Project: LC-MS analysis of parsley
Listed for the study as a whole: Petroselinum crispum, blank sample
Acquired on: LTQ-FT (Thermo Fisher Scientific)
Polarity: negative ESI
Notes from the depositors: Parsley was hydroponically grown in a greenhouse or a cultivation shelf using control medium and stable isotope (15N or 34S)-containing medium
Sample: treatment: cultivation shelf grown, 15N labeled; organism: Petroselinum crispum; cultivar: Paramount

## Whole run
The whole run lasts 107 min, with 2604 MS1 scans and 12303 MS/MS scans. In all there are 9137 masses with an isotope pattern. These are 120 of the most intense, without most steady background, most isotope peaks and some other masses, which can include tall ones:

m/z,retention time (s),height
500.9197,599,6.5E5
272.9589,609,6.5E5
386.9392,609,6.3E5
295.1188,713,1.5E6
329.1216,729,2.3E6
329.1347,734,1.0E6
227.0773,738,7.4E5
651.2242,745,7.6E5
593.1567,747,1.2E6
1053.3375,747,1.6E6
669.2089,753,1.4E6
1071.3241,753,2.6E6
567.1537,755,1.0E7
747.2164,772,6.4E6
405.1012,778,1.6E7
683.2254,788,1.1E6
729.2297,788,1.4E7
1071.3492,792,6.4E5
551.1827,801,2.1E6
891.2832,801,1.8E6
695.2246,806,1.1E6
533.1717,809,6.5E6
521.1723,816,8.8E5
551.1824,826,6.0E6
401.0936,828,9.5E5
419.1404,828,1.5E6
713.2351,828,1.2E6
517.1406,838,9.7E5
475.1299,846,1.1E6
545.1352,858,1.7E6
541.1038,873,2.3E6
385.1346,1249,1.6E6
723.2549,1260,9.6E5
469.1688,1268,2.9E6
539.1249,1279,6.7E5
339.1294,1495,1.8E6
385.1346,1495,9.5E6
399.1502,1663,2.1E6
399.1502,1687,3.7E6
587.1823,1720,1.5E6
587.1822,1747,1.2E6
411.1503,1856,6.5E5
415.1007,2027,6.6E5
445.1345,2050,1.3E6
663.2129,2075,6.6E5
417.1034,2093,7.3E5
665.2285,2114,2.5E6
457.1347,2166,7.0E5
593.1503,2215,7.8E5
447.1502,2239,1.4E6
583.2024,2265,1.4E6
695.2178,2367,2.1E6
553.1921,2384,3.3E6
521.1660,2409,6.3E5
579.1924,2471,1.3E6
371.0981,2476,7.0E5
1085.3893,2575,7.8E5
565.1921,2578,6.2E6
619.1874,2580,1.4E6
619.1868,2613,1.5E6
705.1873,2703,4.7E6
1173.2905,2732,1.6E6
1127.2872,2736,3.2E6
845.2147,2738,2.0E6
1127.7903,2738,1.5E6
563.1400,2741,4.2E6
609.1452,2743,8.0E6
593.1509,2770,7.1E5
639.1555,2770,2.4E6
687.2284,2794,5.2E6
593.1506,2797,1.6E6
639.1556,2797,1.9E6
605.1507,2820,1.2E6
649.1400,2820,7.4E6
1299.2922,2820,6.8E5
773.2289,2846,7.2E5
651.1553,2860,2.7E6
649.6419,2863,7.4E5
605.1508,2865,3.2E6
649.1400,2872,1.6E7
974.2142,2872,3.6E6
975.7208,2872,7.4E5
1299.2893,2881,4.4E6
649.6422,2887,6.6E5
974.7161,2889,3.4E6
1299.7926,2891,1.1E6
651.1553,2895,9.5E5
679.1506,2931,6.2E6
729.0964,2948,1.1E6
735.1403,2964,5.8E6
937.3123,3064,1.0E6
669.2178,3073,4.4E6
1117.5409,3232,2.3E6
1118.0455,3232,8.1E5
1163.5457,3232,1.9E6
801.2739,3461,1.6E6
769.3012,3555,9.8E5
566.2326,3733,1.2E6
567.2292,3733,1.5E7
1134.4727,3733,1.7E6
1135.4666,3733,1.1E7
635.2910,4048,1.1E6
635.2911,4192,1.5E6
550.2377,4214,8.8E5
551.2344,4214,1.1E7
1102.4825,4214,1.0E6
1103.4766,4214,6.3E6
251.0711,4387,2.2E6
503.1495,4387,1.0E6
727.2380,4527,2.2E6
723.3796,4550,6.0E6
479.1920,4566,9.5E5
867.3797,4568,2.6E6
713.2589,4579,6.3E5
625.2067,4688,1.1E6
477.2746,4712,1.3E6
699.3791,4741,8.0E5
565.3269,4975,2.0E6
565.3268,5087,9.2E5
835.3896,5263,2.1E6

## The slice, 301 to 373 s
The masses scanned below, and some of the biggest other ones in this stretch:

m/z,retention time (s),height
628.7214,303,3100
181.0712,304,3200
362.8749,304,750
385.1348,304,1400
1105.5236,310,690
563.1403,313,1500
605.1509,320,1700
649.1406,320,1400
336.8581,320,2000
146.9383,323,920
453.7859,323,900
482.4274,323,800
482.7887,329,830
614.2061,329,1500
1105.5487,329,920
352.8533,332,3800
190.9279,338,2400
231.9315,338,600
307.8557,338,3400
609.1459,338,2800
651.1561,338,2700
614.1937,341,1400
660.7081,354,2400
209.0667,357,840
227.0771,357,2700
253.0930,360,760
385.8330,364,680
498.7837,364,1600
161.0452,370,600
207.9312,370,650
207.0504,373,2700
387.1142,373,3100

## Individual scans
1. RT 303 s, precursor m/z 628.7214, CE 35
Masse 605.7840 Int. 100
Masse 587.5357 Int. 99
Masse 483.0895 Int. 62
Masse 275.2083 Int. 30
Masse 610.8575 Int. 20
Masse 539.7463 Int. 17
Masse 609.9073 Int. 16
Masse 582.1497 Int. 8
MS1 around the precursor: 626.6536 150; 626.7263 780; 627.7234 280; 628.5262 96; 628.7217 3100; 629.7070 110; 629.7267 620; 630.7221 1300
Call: Likely inorganic or metal-containing ion.

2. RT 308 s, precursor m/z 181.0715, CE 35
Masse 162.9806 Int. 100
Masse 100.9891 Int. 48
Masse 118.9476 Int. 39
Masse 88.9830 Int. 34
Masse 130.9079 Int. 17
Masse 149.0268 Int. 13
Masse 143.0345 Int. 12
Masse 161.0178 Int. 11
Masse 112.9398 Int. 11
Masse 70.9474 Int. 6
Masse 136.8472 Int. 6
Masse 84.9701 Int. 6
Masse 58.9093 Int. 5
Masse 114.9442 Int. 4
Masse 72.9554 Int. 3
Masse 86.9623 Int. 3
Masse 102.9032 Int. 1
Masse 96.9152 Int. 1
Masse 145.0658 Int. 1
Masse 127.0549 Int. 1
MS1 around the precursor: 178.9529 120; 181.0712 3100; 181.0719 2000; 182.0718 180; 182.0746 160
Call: Best ion formula, uncertain: C6H13O6-. Much of the strong signal is not assigned to this ion.

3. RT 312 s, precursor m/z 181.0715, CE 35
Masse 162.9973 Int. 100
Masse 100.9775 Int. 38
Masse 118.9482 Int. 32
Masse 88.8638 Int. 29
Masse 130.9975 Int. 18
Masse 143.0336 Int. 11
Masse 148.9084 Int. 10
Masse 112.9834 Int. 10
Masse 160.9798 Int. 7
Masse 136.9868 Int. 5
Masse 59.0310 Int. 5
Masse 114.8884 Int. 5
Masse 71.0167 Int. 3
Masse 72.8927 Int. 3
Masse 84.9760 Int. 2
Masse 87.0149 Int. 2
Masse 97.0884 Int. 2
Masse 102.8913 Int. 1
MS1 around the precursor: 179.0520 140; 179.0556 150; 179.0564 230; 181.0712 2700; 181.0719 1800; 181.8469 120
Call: Best ion formula, uncertain: C6H13O6-. A better scan would help confirm this. Much of the strong signal is not assigned to this ion.

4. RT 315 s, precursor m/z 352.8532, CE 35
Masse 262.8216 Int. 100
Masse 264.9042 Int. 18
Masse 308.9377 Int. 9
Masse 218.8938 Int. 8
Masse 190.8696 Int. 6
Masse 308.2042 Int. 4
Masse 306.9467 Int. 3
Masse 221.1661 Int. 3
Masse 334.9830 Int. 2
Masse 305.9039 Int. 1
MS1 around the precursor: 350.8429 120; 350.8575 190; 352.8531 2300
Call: Likely inorganic or metal-containing ion.

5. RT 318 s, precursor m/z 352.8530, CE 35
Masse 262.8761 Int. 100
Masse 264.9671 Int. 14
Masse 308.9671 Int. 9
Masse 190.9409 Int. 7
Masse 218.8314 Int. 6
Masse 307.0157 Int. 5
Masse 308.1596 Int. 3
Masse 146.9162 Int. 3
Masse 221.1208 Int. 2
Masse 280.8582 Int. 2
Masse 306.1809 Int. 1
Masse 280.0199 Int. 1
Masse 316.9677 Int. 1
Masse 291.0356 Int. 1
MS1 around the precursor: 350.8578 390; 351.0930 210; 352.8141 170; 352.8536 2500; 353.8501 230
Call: Likely inorganic or metal-containing ion. A better scan would help confirm this.

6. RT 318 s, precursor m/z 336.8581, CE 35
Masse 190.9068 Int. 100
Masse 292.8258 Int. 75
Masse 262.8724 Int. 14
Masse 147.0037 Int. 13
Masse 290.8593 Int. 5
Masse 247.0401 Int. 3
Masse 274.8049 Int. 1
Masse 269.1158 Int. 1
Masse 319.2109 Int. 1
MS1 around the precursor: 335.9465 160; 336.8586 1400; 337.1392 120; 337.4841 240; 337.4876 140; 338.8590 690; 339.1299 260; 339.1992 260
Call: Likely inorganic or metal-containing ion.

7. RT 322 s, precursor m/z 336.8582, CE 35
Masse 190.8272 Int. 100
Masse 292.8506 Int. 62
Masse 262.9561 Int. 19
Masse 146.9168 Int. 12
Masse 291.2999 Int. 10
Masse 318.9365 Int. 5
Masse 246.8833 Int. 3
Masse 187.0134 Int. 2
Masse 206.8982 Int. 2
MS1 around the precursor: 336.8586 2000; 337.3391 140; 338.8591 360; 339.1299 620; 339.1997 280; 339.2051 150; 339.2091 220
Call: Likely inorganic or metal-containing ion.

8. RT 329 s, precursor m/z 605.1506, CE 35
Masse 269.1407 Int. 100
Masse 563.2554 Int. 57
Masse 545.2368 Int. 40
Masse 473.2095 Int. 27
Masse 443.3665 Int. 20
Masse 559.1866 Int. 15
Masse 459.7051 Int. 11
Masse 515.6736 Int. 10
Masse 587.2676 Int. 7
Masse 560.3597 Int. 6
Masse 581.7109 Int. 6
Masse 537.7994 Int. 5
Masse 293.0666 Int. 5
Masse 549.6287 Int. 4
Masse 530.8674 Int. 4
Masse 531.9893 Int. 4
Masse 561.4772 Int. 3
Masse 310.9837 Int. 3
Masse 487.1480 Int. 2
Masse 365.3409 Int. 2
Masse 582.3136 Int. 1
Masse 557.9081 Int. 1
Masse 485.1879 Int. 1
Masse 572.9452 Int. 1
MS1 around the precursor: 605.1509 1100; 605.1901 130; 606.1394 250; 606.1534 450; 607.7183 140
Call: Best ion formula, uncertain: C28H29O15-. Much of the strong signal is not assigned to this ion.

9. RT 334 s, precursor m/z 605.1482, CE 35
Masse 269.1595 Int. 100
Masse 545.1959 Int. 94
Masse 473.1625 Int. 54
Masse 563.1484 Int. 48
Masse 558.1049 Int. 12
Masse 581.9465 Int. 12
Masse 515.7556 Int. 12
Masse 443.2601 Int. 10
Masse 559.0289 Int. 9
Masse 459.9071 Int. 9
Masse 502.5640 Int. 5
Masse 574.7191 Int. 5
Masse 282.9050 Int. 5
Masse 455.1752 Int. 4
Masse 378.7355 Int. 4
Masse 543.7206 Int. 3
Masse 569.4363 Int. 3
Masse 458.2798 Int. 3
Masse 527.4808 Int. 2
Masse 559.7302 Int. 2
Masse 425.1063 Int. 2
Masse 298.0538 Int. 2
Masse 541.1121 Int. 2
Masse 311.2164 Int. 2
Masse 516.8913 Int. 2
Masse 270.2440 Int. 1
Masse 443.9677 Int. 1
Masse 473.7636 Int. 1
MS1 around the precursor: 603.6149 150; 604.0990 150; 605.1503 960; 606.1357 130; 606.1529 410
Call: Best ion formula, uncertain: C28H29O15-. A better scan would help confirm this. Much of the strong signal is not assigned to this ion.

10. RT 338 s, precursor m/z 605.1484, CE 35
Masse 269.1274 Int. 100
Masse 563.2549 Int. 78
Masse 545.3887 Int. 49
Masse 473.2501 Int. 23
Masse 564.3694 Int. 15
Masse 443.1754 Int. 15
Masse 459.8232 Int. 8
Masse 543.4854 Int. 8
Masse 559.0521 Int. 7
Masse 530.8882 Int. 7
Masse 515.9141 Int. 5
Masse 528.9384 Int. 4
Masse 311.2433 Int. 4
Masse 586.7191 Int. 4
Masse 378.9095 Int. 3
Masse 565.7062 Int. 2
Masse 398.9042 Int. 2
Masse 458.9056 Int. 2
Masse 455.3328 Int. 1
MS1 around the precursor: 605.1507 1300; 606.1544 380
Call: Best ion formula, uncertain: C28H29O15-. A better scan would help confirm this. Much of the strong signal is not assigned to this ion.

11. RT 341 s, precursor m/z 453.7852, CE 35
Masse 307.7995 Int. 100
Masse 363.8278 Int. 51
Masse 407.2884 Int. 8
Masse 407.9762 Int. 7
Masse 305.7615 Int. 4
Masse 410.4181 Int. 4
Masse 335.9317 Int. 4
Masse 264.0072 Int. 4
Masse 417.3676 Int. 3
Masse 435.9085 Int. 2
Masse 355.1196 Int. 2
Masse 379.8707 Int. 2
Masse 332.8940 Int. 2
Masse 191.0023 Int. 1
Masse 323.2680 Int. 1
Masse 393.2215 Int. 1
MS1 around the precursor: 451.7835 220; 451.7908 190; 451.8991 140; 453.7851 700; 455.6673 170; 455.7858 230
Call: Likely inorganic or metal-containing ion.

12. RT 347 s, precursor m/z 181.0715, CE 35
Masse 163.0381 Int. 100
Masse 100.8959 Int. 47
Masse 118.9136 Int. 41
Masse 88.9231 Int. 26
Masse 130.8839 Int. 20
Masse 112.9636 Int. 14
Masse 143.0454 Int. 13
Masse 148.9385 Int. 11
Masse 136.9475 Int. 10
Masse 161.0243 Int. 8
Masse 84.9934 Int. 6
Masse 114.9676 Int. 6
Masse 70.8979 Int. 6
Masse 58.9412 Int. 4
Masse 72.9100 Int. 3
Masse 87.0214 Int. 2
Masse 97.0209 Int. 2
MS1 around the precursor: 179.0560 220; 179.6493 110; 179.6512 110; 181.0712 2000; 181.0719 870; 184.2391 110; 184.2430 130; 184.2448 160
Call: Best ion formula, uncertain: C6H13O6-. Much of the strong signal is not assigned to this ion.

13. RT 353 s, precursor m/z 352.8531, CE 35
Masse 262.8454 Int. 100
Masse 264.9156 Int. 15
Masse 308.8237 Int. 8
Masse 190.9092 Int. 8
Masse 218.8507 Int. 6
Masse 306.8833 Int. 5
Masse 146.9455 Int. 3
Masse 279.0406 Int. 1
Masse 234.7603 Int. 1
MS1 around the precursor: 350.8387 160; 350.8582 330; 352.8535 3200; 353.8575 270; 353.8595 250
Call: Likely inorganic or metal-containing ion.

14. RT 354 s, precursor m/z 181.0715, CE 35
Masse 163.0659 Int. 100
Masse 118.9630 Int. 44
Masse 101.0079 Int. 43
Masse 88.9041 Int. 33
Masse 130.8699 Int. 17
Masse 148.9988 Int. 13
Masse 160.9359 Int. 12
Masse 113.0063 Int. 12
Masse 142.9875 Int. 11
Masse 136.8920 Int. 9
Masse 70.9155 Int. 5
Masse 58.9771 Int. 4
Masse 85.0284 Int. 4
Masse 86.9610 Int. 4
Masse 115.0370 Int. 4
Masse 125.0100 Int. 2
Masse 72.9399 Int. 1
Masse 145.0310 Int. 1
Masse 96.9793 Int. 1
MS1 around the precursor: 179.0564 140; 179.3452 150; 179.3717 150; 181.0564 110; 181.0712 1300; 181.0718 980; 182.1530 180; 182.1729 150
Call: Best ion formula, uncertain: C6H13O6-. Much of the strong signal is not assigned to this ion.

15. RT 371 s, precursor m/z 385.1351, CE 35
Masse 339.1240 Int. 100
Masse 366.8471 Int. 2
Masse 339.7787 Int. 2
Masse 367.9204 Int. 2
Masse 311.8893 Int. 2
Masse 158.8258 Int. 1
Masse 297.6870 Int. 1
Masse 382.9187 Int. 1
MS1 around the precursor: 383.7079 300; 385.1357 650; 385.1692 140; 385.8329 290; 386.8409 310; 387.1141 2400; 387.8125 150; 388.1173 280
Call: Best ion formula, uncertain: C14H25O12-.

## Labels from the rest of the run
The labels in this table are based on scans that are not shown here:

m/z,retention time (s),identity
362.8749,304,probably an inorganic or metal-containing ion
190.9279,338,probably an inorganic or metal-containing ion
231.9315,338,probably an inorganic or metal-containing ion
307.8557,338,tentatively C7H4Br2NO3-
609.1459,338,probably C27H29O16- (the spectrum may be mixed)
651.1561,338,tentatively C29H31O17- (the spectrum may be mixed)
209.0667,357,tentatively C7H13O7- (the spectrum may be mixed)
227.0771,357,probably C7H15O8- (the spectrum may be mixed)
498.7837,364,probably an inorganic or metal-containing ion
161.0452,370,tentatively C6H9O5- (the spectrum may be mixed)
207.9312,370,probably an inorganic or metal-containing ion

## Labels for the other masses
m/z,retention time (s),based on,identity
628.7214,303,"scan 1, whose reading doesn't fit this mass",unassigned
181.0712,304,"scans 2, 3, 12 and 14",tentatively C6H13O6- (the spectrum may be mixed)
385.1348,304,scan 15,tentatively C14H25O12-
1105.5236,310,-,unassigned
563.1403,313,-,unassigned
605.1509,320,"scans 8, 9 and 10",tentatively C28H29O15- (the spectrum may be mixed)
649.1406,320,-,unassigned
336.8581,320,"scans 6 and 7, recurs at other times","probably an inorganic or metal-containing ion (perhaps background, or a peak's tail)"
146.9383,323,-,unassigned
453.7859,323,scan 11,probably an inorganic or metal-containing ion
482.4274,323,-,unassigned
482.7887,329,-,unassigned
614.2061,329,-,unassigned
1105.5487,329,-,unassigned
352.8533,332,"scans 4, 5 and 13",probably an inorganic or metal-containing ion
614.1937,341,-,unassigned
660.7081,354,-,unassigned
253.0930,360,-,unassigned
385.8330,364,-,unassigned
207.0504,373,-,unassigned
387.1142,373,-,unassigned